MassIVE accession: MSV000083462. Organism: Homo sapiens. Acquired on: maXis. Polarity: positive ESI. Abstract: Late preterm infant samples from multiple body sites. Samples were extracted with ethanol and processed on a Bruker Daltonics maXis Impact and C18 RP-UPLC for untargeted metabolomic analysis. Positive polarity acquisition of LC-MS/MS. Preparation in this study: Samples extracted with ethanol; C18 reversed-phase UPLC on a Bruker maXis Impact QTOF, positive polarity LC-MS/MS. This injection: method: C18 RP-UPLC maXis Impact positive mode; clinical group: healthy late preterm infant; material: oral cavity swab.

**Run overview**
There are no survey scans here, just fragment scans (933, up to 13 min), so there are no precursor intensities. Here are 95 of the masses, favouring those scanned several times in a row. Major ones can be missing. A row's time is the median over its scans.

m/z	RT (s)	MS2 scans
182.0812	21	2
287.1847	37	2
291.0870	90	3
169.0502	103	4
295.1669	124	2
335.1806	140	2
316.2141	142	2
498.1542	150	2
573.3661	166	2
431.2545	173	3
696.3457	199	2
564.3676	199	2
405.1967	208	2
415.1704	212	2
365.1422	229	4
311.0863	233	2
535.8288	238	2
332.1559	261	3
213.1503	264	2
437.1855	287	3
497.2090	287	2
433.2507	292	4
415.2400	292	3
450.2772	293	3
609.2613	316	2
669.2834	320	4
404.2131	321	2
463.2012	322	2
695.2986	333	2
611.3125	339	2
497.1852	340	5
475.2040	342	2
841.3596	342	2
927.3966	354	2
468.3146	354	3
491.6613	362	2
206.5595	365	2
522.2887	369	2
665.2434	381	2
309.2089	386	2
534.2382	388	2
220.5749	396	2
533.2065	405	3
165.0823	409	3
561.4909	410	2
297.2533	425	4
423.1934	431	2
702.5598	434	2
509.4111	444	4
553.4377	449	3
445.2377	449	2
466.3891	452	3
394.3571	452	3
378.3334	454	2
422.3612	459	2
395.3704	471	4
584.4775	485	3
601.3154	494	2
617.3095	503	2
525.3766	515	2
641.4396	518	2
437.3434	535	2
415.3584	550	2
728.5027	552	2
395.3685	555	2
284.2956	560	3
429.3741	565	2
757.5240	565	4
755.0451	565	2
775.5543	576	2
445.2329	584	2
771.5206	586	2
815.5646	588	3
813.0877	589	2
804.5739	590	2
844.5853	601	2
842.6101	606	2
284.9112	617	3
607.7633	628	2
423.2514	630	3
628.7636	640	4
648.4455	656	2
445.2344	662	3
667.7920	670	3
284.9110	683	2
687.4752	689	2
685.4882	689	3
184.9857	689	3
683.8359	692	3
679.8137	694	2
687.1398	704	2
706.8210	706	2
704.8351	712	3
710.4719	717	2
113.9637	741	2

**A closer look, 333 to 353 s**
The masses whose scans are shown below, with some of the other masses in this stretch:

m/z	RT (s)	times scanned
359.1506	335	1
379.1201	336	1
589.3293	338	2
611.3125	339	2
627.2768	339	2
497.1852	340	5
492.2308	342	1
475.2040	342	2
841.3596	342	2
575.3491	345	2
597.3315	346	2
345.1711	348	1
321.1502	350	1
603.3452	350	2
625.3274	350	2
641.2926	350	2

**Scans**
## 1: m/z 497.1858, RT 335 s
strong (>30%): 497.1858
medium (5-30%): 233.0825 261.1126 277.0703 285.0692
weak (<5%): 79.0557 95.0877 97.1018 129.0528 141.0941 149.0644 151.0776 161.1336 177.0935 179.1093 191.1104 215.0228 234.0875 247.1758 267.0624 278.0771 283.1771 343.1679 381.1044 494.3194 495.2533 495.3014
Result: Fragments with one fitting formula: 97.1018 C7H13+, 95.0877 C7H11+, 79.0557 C6H7+.

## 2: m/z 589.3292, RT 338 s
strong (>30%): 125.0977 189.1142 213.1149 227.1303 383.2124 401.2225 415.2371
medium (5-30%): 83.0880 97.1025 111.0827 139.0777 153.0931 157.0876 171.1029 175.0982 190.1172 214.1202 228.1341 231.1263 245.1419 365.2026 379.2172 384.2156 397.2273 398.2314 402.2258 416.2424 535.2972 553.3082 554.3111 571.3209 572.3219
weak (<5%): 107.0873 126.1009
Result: Best ion formula, uncertain: C29H49O12+. Another ion of the same compound would help confirm this. Confidence 0.73.
Assigned peaks: 553.3082: C29H45O10+ (2 H2O lost); 535.2972: C29H43O9+ (3 H2O lost); 415.2371: C21H35O8+ (C8H14O4 lost); 401.2225: C20H33O8+ (C9H16O4 lost); 397.2273: C21H33O7+ (C8H16O5 lost); 383.2124: C20H31O7+; 379.2172: C21H31O6+; 245.1419: C12H21O5+; 231.1263: C11H19O5+; 227.1303: C12H19O4+; 213.1149: C11H17O4+; 189.1142: C9H17O4+; 175.0982: C8H15O4+; 171.1029: C9H15O3+; 157.0876: C8H13O3+; 153.0931: C9H13O2+; 139.0777: C8H11O2+; 125.0977: C8H13O+; 111.0827: C7H11O+; 107.0873: C8H11+; 97.1025: C7H13+

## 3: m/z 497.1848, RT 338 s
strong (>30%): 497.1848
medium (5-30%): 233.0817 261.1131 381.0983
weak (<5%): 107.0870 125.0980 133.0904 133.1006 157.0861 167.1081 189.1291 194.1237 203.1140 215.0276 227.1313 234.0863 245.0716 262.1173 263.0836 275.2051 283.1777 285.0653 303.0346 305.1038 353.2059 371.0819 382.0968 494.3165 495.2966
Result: C25H30NaO9+; most likely C25H30O9 as [M+Na]+. No structure assigned. A better scan would help confirm this. Confidence 0.85.
Assigned peaks: 497.1848: C25H30NaO9+ precursor; 381.0983: C19H18NaO7+ (C6H12O2 lost); 371.0819: C19H15O8+; 227.1313: C12H19O4+; 189.1291: C13H17O+; 167.1081: C10H15O2+; 157.0861: C8H13O3+; 125.0980: C8H13O+; 107.0870: C8H11+

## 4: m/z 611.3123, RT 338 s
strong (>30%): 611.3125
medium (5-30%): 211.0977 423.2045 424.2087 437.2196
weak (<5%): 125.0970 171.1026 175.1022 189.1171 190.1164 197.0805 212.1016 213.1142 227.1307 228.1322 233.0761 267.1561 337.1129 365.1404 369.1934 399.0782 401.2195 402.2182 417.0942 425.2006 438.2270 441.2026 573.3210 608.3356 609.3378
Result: Best ion formula, uncertain: C29H48NaO12+.
Assigned peaks: 611.3125: C29H48NaO12+ precursor; 441.2026: C18H33O12+ (C11H15Na lost); 365.1404: C13H26NaO10+; 267.1561: C13H24NaO4+; 227.1307: C12H19O4+; 213.1142: C11H17O4+; 211.0977: C11H15O4+; 171.1026: C9H15O3+; 125.0970: C8H13O+

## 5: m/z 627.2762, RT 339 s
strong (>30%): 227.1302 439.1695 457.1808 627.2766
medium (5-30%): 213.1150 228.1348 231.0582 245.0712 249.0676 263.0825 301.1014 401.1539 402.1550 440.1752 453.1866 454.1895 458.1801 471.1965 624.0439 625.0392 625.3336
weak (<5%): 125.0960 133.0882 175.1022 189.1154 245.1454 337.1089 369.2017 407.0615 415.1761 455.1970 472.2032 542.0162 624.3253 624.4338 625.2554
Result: Best ion formula, uncertain: C29H48KO12+.
Assigned peaks: 627.2766: C29H48KO12+ precursor; 471.1965: C21H36KO9+ (C8H12O3 lost); 457.1808: C20H34KO9+ (C9H14O3 lost); 455.1970: C22H31O10+; 453.1866: C21H34KO8+ (C8H14O4 lost); 439.1695: C20H32KO8+ (C9H16O4 lost); 415.1761: C18H32KO8+; 407.0615: C13H20KO12+; 369.2017: C18H34KO5+; 263.0825: C16H16KO+; 249.0676: C15H14KO+; 245.0712: C16H14K+; 231.0582: C15H12K+; 227.1302: C12H19O4+; 213.1150: C11H17O4+; 133.0882: C6H13O3+; 125.0960: C8H13O+

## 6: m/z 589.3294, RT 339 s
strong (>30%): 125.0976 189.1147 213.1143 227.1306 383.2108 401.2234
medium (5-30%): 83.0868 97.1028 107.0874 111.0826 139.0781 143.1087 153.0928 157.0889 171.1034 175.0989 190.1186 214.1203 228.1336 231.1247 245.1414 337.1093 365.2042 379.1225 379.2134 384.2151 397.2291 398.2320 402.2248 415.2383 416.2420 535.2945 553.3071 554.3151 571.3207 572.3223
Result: Best ion formula, uncertain: C29H49O12+. Another ion of the same compound would help confirm this. Confidence 0.75.
Assigned peaks: 553.3071: C29H45O10+ (2 H2O lost); 535.2945: C29H43O9+ (3 H2O lost); 415.2383: C21H35O8+ (C8H14O4 lost); 383.2108: C20H31O7+; 379.2134: C21H31O6+; 379.1225: C15H23O11+; 245.1414: C12H21O5+; 231.1247: C11H19O5+; 227.1306: C12H19O4+; 213.1143: C11H17O4+; 189.1147: C9H17O4+; 175.0989: C8H15O4+; 171.1034: C9H15O3+; 153.0928: C9H13O2+; 143.1087: C8H15O2+; 125.0976: C8H13O+; 111.0826: C7H11O+; 107.0874: C8H11+; 97.1028: C7H13+; 83.0868: C6H11+

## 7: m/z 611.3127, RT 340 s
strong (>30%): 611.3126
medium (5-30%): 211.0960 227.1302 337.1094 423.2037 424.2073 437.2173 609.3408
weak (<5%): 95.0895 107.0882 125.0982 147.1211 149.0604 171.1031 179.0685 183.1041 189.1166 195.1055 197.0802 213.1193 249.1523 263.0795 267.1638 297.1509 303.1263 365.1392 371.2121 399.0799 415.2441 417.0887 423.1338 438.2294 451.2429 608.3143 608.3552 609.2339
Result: Best ion formula, uncertain: C29H48NaO12+.
Assigned peaks: 611.3126: C29H48NaO12+ precursor; 415.2441: C23H36NaO5+ (C6H12O7 lost); 371.2121: C19H31O7+; 365.1392: C13H26NaO10+; 337.1094: C11H22NaO10+; 297.1509: C19H21O3+; 263.0795: C10H15O8+; 249.1523: C15H21O3+; 227.1302: C12H19O4+; 183.1041: C10H15O3+; 179.0685: C8H12NaO3+; 171.1031: C9H15O3+; 149.0604: C9H9O2+; 125.0982: C8H13O+

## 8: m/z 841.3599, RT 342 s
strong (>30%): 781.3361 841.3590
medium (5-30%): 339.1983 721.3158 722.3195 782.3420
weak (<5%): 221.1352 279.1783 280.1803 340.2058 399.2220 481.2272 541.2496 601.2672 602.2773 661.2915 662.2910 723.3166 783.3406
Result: Neutral losses: C2H4O2 to 781.3361, C6H12O6 to 661.2915.

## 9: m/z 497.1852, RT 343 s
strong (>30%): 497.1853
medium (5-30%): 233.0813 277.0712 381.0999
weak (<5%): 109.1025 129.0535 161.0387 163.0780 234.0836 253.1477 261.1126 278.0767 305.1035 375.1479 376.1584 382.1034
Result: C25H30NaO9+; most likely C25H30O9 as [M+Na]+. No structure assigned. Confidence 0.77. Class: Benzene and substituted derivatives. A better scan would help confirm this.
Assigned peaks: 497.1853: C25H30NaO9+ precursor; 381.0999: C19H18NaO7+ (C6H12O2 lost); 375.1479: C20H23O7+ (C5H7NaO2 lost); 109.1025: C8H13+

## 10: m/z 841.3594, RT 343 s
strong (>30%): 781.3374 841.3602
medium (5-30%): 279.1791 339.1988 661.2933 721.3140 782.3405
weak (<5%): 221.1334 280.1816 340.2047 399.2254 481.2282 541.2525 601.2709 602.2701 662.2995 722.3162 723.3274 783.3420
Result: Neutral losses: C2H4O2 to 781.3374, C6H12O6 to 661.2933.

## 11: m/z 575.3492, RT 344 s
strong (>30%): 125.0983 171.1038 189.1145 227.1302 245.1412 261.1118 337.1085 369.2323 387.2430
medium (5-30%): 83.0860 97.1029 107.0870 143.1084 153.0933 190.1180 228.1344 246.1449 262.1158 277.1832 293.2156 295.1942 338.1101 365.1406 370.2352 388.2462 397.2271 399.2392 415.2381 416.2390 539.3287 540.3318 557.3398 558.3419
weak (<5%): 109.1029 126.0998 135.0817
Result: Best ion formula, uncertain: C29H51O11+.
Assigned peaks: 557.3398: C29H49O10+ (H2O lost); 539.3287: C29H47O9+ (2 H2O lost); 415.2381: C21H35O8+ (C8H16O3 lost); 399.2392: C21H35O7+ (C8H16O4 lost); 397.2271: C21H33O7+ (C8H18O4 lost); 387.2430: C20H35O7+ (C9H16O4 lost); 369.2323: C20H33O6+; 295.1942: C17H27O4+; 293.2156: C18H29O3+; 277.1832: C17H25O3+; 261.1118: C15H17O4+; 245.1412: C12H21O5+; 227.1302: C12H19O4+; 189.1145: C9H17O4+; 171.1038: C9H15O3+; 153.0933: C9H13O2+; 143.1084: C8H15O2+; 135.0817: C9H11O+; 125.0983: C8H13O+; 109.1029: C8H13+; 107.0870: C8H11+; 97.1029: C7H13+; 83.0860: C6H11+

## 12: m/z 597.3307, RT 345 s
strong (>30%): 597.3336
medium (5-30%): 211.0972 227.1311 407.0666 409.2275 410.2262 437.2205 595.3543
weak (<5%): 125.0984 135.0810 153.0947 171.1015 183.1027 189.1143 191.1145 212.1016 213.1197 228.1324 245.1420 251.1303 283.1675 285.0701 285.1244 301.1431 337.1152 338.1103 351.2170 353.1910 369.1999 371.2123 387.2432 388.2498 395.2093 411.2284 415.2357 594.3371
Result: The ion is C29H50NaO11+. Confidence 0.94. Class: Glycerolipids. A better scan would help confirm this.
Assigned peaks: 597.3336: C29H50NaO11+ precursor; 437.2205: C21H34NaO8+ (C8H16O3 lost); 409.2275: C22H33O7+; 387.2432: C20H35O7+; 371.2123: C19H31O7+; 353.1910: C17H30NaO6+; 251.1303: C14H19O4+; 245.1420: C12H21O5+; 227.1311: C12H19O4+; 189.1143: C9H17O4+; 183.1027: C10H15O3+; 135.0810: C9H11O+; 125.0984: C8H13O+

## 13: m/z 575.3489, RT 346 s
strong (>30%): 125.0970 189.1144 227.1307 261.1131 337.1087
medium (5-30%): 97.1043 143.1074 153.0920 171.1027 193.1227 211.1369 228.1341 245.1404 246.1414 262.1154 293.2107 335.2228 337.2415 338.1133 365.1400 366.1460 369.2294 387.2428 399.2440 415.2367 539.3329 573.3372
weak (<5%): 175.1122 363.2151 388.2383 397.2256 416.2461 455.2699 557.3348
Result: Best ion formula, uncertain: C29H51O11+. A better scan would help confirm this. Confidence 0.68.
Assigned peaks: 557.3348: C29H49O10+ (H2O lost); 455.2699: C24H39O8+ (C5H12O3 lost); 415.2367: C21H35O8+ (C8H16O3 lost); 399.2440: C21H35O7+ (C8H16O4 lost); 397.2256: C21H33O7+ (C8H18O4 lost); 387.2428: C20H35O7+ (C9H16O4 lost); 369.2294: C20H33O6+; 337.2415: C20H33O4+; 335.2228: C20H31O4+; 293.2107: C18H29O3+; 261.1131: C15H17O4+; 245.1404: C12H21O5+; 227.1307: C12H19O4+; 193.1227: C12H17O2+; 189.1144: C9H17O4+; 175.1122: C12H15O+; 171.1027: C9H15O3+; 153.0920: C9H13O2+; 143.1074: C8H15O2+; 125.0970: C8H13O+

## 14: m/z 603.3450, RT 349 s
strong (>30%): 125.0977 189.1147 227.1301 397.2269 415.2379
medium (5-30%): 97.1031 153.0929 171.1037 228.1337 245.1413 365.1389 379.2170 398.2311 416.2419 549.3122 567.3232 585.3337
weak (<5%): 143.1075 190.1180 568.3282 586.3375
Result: Best ion formula, uncertain: C30H51O12+.
Assigned peaks: 585.3337: C30H49O11+ (H2O lost); 567.3232: C30H47O10+ (2 H2O lost); 549.3122: C30H45O9+ (3 H2O lost); 415.2379: C21H35O8+ (C9H16O4 lost); 397.2269: C21H33O7+; 379.2170: C21H31O6+; 245.1413: C12H21O5+; 227.1301: C12H19O4+; 189.1147: C9H17O4+; 171.1037: C9H15O3+; 153.0929: C9H13O2+; 143.1075: C8H15O2+; 125.0977: C8H13O+; 97.1031: C7H13+

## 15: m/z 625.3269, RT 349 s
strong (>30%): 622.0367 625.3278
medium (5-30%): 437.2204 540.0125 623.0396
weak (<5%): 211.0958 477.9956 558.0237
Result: Best ion formula, uncertain: C30H50NaO12+. A better scan would help confirm this. Some main peaks are unassigned, so the spectrum may be mixed.

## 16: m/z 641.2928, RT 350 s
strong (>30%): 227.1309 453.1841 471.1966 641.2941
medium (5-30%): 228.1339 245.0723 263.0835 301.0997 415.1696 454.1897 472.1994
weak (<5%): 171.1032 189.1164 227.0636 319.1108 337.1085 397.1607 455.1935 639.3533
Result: Candidate ion formulas, none certain: C30H45N2O13+ 0.28.

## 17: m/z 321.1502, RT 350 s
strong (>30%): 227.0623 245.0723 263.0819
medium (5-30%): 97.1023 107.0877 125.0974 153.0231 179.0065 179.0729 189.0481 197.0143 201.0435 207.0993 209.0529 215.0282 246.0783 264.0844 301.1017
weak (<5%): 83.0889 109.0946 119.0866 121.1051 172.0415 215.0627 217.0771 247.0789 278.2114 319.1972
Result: Reads as metal adduct ion. Confidence 0.56.

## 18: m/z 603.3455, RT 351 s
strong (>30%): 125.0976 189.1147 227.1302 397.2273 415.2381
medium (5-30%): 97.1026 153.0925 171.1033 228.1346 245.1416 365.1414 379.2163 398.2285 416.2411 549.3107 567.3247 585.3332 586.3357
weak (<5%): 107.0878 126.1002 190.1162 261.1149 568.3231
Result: Best ion formula, uncertain: C30H51O12+.
Assigned peaks: 585.3332: C30H49O11+ (H2O lost); 567.3247: C30H47O10+ (2 H2O lost); 549.3107: C30H45O9+ (3 H2O lost); 415.2381: C21H35O8+ (C9H16O4 lost); 397.2273: C21H33O7+; 379.2163: C21H31O6+; 365.1414: C15H25O10+; 261.1149: C15H17O4+; 245.1416: C12H21O5+; 227.1302: C12H19O4+; 189.1147: C9H17O4+; 171.1033: C9H15O3+; 153.0925: C9H13O2+; 125.0976: C8H13O+; 107.0878: C8H11+; 97.1026: C7H13+

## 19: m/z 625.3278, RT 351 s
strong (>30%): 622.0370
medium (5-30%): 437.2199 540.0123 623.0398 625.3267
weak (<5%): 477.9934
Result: Best ion formula, uncertain: C30H50NaO12+. A better scan would help confirm this. Some main peaks are unassigned, so the spectrum may be mixed.

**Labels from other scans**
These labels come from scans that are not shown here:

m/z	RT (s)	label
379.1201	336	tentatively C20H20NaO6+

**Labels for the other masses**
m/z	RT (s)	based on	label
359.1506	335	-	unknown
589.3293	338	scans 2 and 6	tentatively C29H49O12+
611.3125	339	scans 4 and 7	tentatively C29H48NaO12+
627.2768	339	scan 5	tentatively C29H48KO12+
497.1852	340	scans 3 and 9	probably C25H30O9 [M+Na]+
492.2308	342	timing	probably [M+NH4]+ of the molecule that gives 497.1852 (C25H30O9)
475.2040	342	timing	probably [M+H]+ of the molecule that gives 497.1852 (C25H30O9)
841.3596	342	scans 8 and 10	unknown
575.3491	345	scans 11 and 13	tentatively C29H51O11+
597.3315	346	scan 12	probably C29H50NaO11+
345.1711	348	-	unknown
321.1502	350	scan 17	probably a metal adduct ion
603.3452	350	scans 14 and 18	tentatively C30H51O12+
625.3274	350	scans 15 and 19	tentatively C30H50NaO12+ (the spectrum may be mixed)
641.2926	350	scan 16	unknown

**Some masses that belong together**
- At 340 s, 3 masses probably come from one molecule, C25H30O9: 497.1852 [M+Na]+, 475.2040 [M+H]+ and 492.2308 [M+NH4]+.